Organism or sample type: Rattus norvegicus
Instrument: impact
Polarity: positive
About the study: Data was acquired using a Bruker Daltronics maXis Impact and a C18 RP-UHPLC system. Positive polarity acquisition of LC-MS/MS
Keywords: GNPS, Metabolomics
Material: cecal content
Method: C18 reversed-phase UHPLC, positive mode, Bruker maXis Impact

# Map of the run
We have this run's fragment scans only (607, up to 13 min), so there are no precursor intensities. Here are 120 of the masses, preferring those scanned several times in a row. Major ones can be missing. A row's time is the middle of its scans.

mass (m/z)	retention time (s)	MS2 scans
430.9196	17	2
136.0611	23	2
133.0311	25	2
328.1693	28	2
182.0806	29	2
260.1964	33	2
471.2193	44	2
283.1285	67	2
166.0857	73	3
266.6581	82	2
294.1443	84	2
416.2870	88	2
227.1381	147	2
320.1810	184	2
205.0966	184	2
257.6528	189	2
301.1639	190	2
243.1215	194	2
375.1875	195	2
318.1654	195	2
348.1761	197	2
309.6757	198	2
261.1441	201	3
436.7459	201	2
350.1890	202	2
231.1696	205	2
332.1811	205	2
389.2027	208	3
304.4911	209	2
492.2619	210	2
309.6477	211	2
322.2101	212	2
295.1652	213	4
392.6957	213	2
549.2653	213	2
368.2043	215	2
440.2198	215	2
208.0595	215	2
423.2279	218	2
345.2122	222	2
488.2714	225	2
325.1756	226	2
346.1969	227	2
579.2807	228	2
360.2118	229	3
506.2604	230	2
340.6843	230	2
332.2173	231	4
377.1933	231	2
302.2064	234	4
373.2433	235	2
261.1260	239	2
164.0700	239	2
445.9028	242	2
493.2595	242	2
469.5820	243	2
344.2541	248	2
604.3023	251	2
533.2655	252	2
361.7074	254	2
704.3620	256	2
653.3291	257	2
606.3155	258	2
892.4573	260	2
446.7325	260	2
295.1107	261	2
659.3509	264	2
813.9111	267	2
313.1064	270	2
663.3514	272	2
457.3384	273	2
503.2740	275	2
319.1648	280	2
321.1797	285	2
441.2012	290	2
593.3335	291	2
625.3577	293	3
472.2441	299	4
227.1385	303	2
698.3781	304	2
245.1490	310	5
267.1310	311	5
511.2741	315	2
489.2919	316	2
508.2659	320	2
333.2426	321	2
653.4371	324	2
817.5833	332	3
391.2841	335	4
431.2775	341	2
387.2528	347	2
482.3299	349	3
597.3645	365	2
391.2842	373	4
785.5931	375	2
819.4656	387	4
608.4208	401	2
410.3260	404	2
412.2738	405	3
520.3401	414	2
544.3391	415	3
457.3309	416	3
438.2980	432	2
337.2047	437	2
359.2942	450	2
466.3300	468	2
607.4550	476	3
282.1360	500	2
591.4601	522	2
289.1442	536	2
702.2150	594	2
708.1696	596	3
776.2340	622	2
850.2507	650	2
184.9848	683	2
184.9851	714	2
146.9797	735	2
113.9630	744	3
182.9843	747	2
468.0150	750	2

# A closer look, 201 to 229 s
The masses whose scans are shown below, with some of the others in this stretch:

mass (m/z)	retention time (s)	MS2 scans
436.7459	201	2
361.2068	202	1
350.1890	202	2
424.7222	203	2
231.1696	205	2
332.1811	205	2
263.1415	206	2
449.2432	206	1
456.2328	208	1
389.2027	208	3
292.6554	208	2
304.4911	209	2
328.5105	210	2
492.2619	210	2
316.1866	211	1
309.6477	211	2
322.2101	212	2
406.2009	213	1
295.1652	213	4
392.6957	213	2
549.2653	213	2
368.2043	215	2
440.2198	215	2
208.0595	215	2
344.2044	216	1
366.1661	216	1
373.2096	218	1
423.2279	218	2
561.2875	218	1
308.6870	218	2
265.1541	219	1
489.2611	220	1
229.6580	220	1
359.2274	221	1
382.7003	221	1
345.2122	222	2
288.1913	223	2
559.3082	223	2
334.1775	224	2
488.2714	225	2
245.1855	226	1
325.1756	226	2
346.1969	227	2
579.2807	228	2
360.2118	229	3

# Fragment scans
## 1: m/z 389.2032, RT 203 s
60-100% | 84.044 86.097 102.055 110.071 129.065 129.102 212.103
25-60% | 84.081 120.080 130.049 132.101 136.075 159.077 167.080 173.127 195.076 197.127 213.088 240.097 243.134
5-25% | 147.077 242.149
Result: C16H29N4O7+; most likely C16H28N4O7 as [M+H]+. No structure assigned. Confidence 0.94.
Annotated peaks: 84.044 = C4H6NO+ | 86.097 = C5H12N+ | 102.055 = C4H8NO2+ | 110.071 = C5H8N3+ | 129.065 = C5H9N2O2+ | 130.049 = C5H8NO3+ | 132.101 = C6H14NO2+ | 136.075 = C8H10NO+ | 147.077 = C5H11N2O3+ | 167.080 = C8H11N2O2+ | 173.127 = C8H17N2O2+ | 195.076 = C9H11N2O3+ | 197.127 = C10H17N2O2+ | 212.103 = C9H14N3O3+ | 213.088 = C12H11N3O+• | 240.097 = C10H14N3O4+ | 242.149 = C11H20N3O3+ | 243.134 = C11H19N2O4+
Candidates for C16H28N4O7 [M+H]+, with the chance of each: 6% Gln-Glu-Ile, CCC(C)C(NC(=O)C(CCC(=O)O)NC(=O)C(N)CCC(N)=O)C(=O)O | 4% Glu-Gln-Ile, CCC(C)C(NC(=O)C(CCC(N)=O)NC(=O)C(N)CCC(=O)O)C(=O)O | 90% something else

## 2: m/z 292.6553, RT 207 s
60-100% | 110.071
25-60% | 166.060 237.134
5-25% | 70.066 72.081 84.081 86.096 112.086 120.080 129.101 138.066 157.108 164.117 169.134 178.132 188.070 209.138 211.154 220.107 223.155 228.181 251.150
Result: Low-mass fragments fit 86.096 C5H12N+, 84.081 C5H10N+, 72.081 C4H10N+. No confident formula. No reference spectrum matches.

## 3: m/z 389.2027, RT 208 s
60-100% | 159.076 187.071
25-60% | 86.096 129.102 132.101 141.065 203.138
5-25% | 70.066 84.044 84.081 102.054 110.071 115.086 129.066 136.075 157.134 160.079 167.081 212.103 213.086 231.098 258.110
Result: C16H29N4O7+; most likely C16H28N4O7 as [M+H]+. No structure assigned. Confidence 0.97.
Annotated peaks: 84.044 = C4H6NO+ | 84.081 = C5H10N+ | 86.096 = C5H12N+ | 102.054 = C4H8NO2+ | 110.071 = C5H8N3+ | 115.086 = C5H11N2O+ | 129.066 = C5H9N2O2+ | 132.101 = C6H14NO2+ | 136.075 = C8H10NO+ | 141.065 = C6H9N2O2+ | 157.134 = C8H17N2O+ | 159.076 = C6H11N2O3+ | 167.081 = C8H11N2O2+ | 187.071 = C7H11N2O4+ | 203.138 = C9H19N2O3+ | 212.103 = C11H16O4+• | 213.086 = C9H13N2O4+

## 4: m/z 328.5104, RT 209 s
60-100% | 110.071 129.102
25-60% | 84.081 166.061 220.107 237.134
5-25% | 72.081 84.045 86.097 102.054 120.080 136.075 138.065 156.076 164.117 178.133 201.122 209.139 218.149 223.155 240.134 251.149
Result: Low-mass fragments fit 110.071 C5H8N3+, 102.054 C4H8NO2+, 86.097 C5H12N+, 84.081 C5H10N+, 84.045 C4H6NO+, 72.081 C4H10N+. No confident formula. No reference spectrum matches.

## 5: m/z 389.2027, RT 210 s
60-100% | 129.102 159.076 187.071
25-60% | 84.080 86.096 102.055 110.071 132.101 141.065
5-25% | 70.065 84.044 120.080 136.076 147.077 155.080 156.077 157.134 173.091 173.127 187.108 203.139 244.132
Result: C16H29N4O7+; most likely C16H28N4O7 as [M+H]+. No structure assigned. Confidence 0.96.
Annotated peaks: 70.065 = C4H8N+ | 84.044 = C4H6NO+ | 84.080 = C5H10N+ | 86.096 = C5H12N+ | 102.055 = C4H8NO2+ | 110.071 = C5H8N3+ | 132.101 = C6H14NO2+ | 136.076 = C8H10NO+ | 141.065 = C6H9N2O2+ | 156.077 = C6H10N3O2+ | 159.076 = C6H11N2O3+ | 173.091 = C7H13N2O3+ | 173.127 = C8H17N2O2+ | 187.071 = C7H11N2O4+ | 203.139 = C9H19N2O3+ | 244.132 = C15H18NO2+

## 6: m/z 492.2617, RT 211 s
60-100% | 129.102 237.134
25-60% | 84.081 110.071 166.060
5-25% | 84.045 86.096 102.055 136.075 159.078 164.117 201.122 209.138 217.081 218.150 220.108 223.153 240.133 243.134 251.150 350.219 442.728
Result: Low-mass fragments fit 164.117 C9H14N3+, 136.075 C8H10NO+, 110.071 C5H8N3+, 102.055 C4H8NO2+, 86.096 C5H12N+, 84.081 C5H10N+. No confident formula. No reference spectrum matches.

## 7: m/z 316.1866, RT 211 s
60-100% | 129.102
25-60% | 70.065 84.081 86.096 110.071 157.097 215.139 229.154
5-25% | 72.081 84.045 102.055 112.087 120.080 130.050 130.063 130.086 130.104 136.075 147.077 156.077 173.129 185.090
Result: C14H26N3O5+; most likely C14H25N3O5 as [M+H]+. No structure assigned. Confidence 0.88.
Annotated peaks: 70.065 = C4H8N+ | 84.045 = C4H6NO+ | 84.081 = C5H10N+ | 86.096 = C5H12N+ | 102.055 = C4H8NO2+ | 110.071 = C5H8N3+ | 112.087 = C5H10N3+ | 130.086 = C6H12NO2+ | 136.075 = C8H10NO+ | 147.077 = C5H11N2O3+ | 157.097 = C7H13N2O2+ | 215.139 = C10H19N2O3+ | 229.154 = C11H21N2O3+ loss of C3H5NO2

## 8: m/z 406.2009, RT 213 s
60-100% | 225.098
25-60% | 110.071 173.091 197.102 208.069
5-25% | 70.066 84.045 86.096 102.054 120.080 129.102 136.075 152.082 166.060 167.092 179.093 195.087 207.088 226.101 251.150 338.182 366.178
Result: Low-mass fragments fit 173.091 C7H13N2O3+, 136.075 C8H10NO+, 110.071 C5H8N3+, 102.054 C4H8NO2+, 86.096 C5H12N+. No confident formula. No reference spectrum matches.

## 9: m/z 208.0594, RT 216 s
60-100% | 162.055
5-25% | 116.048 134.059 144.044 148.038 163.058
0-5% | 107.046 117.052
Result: C10H10NO4+; most likely C10H9NO4 as [M+H]+. No structure assigned. Confidence 1.00. Likely class: Indoles and derivatives.
Annotated peaks: 116.048 = C8H6N+ loss of C2H4O4 | 134.059 = C8H8NO+ loss of C2H2O3 | 144.044 = C9H6NO+ loss of CH2O2 + H2O | 148.038 = C8H6NO2+ loss of C2H4O2 | 162.055 = C9H8NO2+ loss of CH2O2
Candidates for C10H9NO4 [M+H]+, with the chance of each: 14% 2-(7-hydroxy-2-oxo-1,3-dihydroindol-3-yl)acetic acid, O=C(O)CC1C(=O)Nc2c(O)cccc21 | 5% 2-(6-hydroxy-2-oxo-1,3-dihydroindol-3-yl)acetic acid, O=C(O)CC1C(=O)Nc2cc(O)ccc21 | 3% 2-(5-hydroxy-2-oxo-1,3-dihydroindol-3-yl)acetic acid, O=C(O)CC1C(=O)Nc2ccc(O)cc21 (in silico) | 78% something else

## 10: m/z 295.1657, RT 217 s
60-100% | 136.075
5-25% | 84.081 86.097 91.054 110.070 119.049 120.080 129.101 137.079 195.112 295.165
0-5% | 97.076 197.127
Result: H-Tyr-Leu-OH, CC(C)CC(NC(=O)C(N)Cc1ccc(O)cc1)C(=O)O or a close isomer (C15H22N2O4, [M+H]+). Confidence 0.92. Likely class: Carboxylic acids and derivatives.
Annotated peaks: 84.081 = C5H10N+ | 91.054 = C7H7+ | 119.049 = C8H7O+ | 136.075 = C8H10NO+ | 195.112 = C10H15N2O2+ | 295.165 = precursor
Candidates for C15H22N2O4 [M+H]+, with the chance of each: 39% H-Tyr-Leu-OH, CC(C)CC(NC(=O)C(N)Cc1ccc(O)cc1)C(=O)O | 9% H-Tyr-Ile-OH, CCC(C)C(NC(=O)C(N)Cc1ccc(O)cc1)C(=O)O | 52% something else

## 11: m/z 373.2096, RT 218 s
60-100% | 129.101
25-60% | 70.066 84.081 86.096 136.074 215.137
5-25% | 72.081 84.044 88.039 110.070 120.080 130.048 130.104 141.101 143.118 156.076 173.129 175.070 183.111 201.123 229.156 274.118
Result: Low-mass fragments fit 143.118 C7H15N2O+, 110.070 C5H8N3+, 88.039 C3H6NO2+, 86.096 C5H12N+, 84.081 C5H10N+, 84.044 C4H6NO+. No confident formula. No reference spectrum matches.

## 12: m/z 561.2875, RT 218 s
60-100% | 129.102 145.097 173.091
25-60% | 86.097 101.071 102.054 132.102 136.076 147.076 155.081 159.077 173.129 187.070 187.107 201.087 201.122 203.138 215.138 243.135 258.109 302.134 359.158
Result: Low-mass fragments fit 173.091 C7H13N2O3+, 147.076 C5H11N2O3+, 145.097 C6H13N2O2+, 136.076 C8H10NO+, 132.102 C6H14NO2+, 102.054 C4H8NO2+, 101.071 C4H9N2O+, 86.097 C5H12N+. No confident formula. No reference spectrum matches.

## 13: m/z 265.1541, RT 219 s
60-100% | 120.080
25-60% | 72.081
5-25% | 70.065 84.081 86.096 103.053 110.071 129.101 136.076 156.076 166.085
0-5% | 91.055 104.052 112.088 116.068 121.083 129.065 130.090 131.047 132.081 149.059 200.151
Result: C14H21N2O3+; most likely C14H20N2O3 as [M+H]+. No structure assigned. Confidence 0.96. Likely class: Carboxylic acids and derivatives.
Annotated peaks: 70.065 = C4H8N+ | 72.081 = C4H10N+ | 84.081 = C5H10N+ | 86.096 = C5H12N+ | 129.065 = C5H9N2O2+ | 136.076 = C8H10NO+ | 166.085 = C9H12NO2+ loss of C5H9NO

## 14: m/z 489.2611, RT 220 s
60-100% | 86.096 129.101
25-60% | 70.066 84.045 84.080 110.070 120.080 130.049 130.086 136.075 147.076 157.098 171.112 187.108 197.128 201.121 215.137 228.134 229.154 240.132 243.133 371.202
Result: Low-mass fragments fit 147.076 C5H11N2O3+, 136.075 C8H10NO+, 130.086 C6H12NO2+, 130.049 C5H8NO3+, 110.070 C5H8N3+, 86.096 C5H12N+, 84.080 C5H10N+, 70.066 C4H8N+. No confident formula. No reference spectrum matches.

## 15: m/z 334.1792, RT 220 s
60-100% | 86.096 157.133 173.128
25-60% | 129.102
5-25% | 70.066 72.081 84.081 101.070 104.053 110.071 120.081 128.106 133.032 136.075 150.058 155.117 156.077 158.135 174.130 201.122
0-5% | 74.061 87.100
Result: C14H28N3O4S+; most likely C14H27N3O4S as [M+H]+. No structure assigned. Confidence 0.98.
Annotated peaks: 72.081 = C4H10N+ | 84.081 = C5H10N+ | 86.096 = C5H12N+ | 101.070 = C4H9N2O+ | 104.053 = C4H10NS+ | 110.071 = C5H8N3+ | 128.106 = C7H14NO+ | 133.032 = C5H9O2S+ | 136.075 = C8H10NO+ | 150.058 = C5H12NO2S+ | 155.117 = C8H15N2O+ | 156.077 = C6H10N3O2+ | 157.133 = C8H17N2O+ | 173.128 = C8H17N2O2+ | 201.122 = C9H17N2O3+

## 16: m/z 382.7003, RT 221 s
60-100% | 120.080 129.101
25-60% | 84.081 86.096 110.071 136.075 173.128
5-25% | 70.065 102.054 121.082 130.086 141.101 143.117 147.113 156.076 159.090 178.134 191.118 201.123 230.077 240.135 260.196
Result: Low-mass fragments fit 159.090 C10H11N2+, 130.086 C6H12NO2+, 110.071 C5H8N3+, 102.054 C4H8NO2+, 86.096 C5H12N+, 84.081 C5H10N+, 70.065 C4H8N+. No confident formula. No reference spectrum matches.

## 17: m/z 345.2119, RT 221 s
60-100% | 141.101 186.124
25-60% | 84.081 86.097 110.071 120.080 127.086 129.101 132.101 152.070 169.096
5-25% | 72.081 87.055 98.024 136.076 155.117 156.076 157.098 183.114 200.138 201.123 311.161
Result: C15H29N4O5+; most likely C15H28N4O5 as [M+H]+. No structure assigned. Confidence 0.98.
Annotated peaks: 72.081 = C4H10N+ | 84.081 = C5H10N+ | 86.097 = C5H12N+ | 87.055 = C3H7N2O+ | 110.071 = C5H8N3+ | 127.086 = C6H11N2O+ | 132.101 = C6H14NO2+ | 136.076 = C8H10NO+ | 141.101 = C7H13N2O+ | 152.070 = C8H10NO2+ | 155.117 = C8H15N2O+ | 156.076 = C6H10N3O2+ | 169.096 = C8H13N2O2+ | 186.124 = C8H16N3O2+ | 200.138 = C9H18N3O2+ | 201.123 = C9H17N2O3+
Candidates for C15H28N4O5 [M+H]+, with the chance of each: 19% Asn-Val-Leu, CC(C)CC(NC(=O)C(NC(=O)C(N)CC(N)=O)C(C)C)C(=O)O | 5% Asn-Val-Ile, CCC(C)C(NC(=O)C(NC(=O)C(N)CC(N)=O)C(C)C)C(=O)O | 76% something else

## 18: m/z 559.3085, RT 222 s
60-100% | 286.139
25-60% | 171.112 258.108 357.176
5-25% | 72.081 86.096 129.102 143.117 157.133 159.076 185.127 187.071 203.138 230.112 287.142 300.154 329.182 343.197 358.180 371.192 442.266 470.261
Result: C24H43N6O9+; most likely C24H42N6O9 as [M+H]+. No structure assigned. Confidence 0.96. Likely class: Carboxylic acids and derivatives.
Annotated peaks: 72.081 = C4H10N+ | 86.096 = C5H12N+ | 143.117 = C7H15N2O+ | 157.133 = C8H17N2O+ | 159.076 = C6H11N2O3+ | 171.112 = C8H15N2O2+ | 185.127 = C9H17N2O2+ | 187.071 = C7H11N2O4+ | 203.138 = C9H19N2O3+ | 230.112 = C9H16N3O4+ | 258.108 = C10H16N3O5+ | 286.139 = C12H20N3O5+ | 300.154 = C13H22N3O5+ | 343.197 = C15H27N4O5+ | 357.176 = C15H25N4O6+ | 371.192 = C16H27N4O6+ | 470.261 = C21H36N5O7+ loss of C3H7NO2

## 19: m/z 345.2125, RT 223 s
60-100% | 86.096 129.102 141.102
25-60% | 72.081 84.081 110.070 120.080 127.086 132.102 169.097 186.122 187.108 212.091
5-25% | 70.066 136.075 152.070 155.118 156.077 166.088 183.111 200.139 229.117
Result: C15H29N4O5+; most likely C15H28N4O5 as [M+H]+. No structure assigned. Confidence 0.93.
Annotated peaks: 72.081 = C4H10N+ | 84.081 = C5H10N+ | 86.096 = C5H12N+ | 110.070 = C5H8N3+ | 127.086 = C6H11N2O+ | 132.102 = C6H14NO2+ | 136.075 = C8H10NO+ | 141.102 = C7H13N2O+ | 152.070 = C8H10NO2+ | 155.118 = C8H15N2O+ | 169.097 = C8H13N2O2+ | 183.111 = C9H15N2O2+ | 186.122 = C8H16N3O2+ | 187.108 = C8H15N2O3+ | 200.139 = C9H18N3O2+ | 212.091 = C10H14NO4+ | 229.117 = C10H17N2O4+

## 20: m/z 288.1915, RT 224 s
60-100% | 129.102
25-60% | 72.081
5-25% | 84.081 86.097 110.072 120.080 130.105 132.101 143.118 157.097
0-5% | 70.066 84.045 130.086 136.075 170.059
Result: C13H26N3O4+; most likely C13H25N3O4 as [M+H]+. No structure assigned. Confidence 0.96. Likely class: Carboxylic acids and derivatives.
Annotated peaks: 72.081 = C4H10N+ | 84.081 = C5H10N+ | 86.097 = C5H12N+ | 132.101 = C6H14NO2+ | 143.118 = C7H15N2O+ | 157.097 = C7H13N2O2+
Candidates for C13H25N3O4 [M+H]+, with the chance of each: 32% Gly-Val-Leu, CC(C)CC(NC(=O)C(NC(=O)CN)C(C)C)C(=O)O | 7% Gly-Val-Ile, CCC(C)C(NC(=O)C(NC(=O)CN)C(C)C)C(=O)O | 61% something else

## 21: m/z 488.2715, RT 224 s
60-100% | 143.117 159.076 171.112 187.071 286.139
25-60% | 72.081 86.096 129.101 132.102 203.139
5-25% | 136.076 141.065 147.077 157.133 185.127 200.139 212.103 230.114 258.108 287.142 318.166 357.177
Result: C21H38N5O8+; most likely C21H37N5O8 as [M+H]+. No structure assigned. Confidence 0.99.
Annotated peaks: 72.081 = C4H10N+ | 86.096 = C5H12N+ | 132.102 = C6H14NO2+ | 136.076 = C8H10NO+ | 141.065 = C6H9N2O2+ | 143.117 = C7H15N2O+ | 147.077 = C5H11N2O3+ | 157.133 = C8H17N2O+ | 159.076 = C6H11N2O3+ | 171.112 = C8H15N2O2+ | 185.127 = C9H17N2O2+ | 187.071 = C7H11N2O4+ | 200.139 = C9H18N3O2+ | 203.139 = C9H19N2O3+ | 212.103 = C9H14N3O3+ | 258.108 = C10H16N3O5+ | 286.139 = C12H20N3O5+
Candidates for C21H37N5O8 [M+H]+, with the chance of each: 8% CC(C)CC(NC(=O)C(C)NC(=O)C(CC(=O)O)NC(=O)C(C)NC(=O)C(N)C(C)C)C(=O)O (in silico) | 3% CCC(C)C(NC(=O)C(C)NC(=O)C(CC(=O)O)NC(=O)C(C)NC(=O)C(N)C(C)C)C(=O)O (in silico) | 89% something else

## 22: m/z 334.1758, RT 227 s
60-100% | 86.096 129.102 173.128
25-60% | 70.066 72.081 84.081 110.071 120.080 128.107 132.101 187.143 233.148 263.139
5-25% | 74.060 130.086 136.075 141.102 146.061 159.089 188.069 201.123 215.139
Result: Tentatively Ala-Pro-Phe, CC(N)C(=O)N1CCCC1C(=O)NC(Cc1ccccc1)C(=O)O or a related isomer (C17H23N3O4, [M+H]+). Confidence 0.51.
Annotated peaks: 72.081 = C4H10N+ | 74.060 = C3H8NO+ | 84.081 = C5H10N+ | 86.096 = C5H12N+ | 110.071 = C5H8N3+ | 128.107 = C7H14NO+ | 130.086 = C6H12NO2+ | 132.101 = C6H14NO2+ | 136.075 = C8H10NO+ | 141.102 = C7H13N2O+ | 173.128 = C8H17N2O2+ | 187.143 = C9H19N2O2+ | 201.123 = C9H17N2O3+ | 215.139 = C10H19N2O3+ | 263.139 = C17H17N3+•
Candidates for C17H23N3O4 [M+H]+, with the chance of each: 35% Ala-Pro-Phe, CC(N)C(=O)N1CCCC1C(=O)NC(Cc1ccccc1)C(=O)O | 4% Ala-Phe-Pro, CC(N)C(=O)NC(Cc1ccccc1)C(=O)N1CCCC1C(=O)O | 61% something else

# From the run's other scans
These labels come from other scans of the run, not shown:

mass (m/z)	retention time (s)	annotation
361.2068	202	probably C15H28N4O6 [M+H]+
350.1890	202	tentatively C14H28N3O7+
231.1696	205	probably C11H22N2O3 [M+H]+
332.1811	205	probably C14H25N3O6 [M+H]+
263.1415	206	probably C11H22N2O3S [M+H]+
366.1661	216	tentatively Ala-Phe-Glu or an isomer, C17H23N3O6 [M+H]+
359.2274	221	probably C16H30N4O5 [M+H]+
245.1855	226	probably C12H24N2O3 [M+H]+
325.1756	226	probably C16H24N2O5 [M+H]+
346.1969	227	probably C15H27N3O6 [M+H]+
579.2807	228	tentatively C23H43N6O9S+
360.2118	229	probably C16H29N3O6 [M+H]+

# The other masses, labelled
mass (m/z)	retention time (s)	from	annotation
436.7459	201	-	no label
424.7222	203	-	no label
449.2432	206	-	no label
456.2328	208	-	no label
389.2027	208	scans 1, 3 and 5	probably C16H28N4O7 [M+H]+
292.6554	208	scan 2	no label
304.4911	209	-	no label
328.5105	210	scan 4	no label
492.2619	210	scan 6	no label
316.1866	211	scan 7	probably C14H25N3O5 [M+H]+
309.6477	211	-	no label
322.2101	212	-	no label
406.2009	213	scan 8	no label
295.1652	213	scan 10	H-Tyr-Leu-OH or an isomer, C15H22N2O4 [M+H]+
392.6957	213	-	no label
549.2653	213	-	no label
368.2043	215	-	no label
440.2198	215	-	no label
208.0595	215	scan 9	probably C10H9NO4 [M+H]+
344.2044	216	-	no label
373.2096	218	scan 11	no label
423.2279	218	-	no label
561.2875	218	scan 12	no label
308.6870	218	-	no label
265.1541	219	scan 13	probably C14H20N2O3 [M+H]+
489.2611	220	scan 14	no label
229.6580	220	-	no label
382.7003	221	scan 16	no label
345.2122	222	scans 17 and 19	probably C15H28N4O5 [M+H]+
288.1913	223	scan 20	probably C13H25N3O4 [M+H]+
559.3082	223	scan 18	probably C24H42N6O9 [M+H]+
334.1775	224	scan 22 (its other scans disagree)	tentatively Ala-Pro-Phe or an isomer, C17H23N3O4 [M+H]+
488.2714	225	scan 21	probably C21H37N5O8 [M+H]+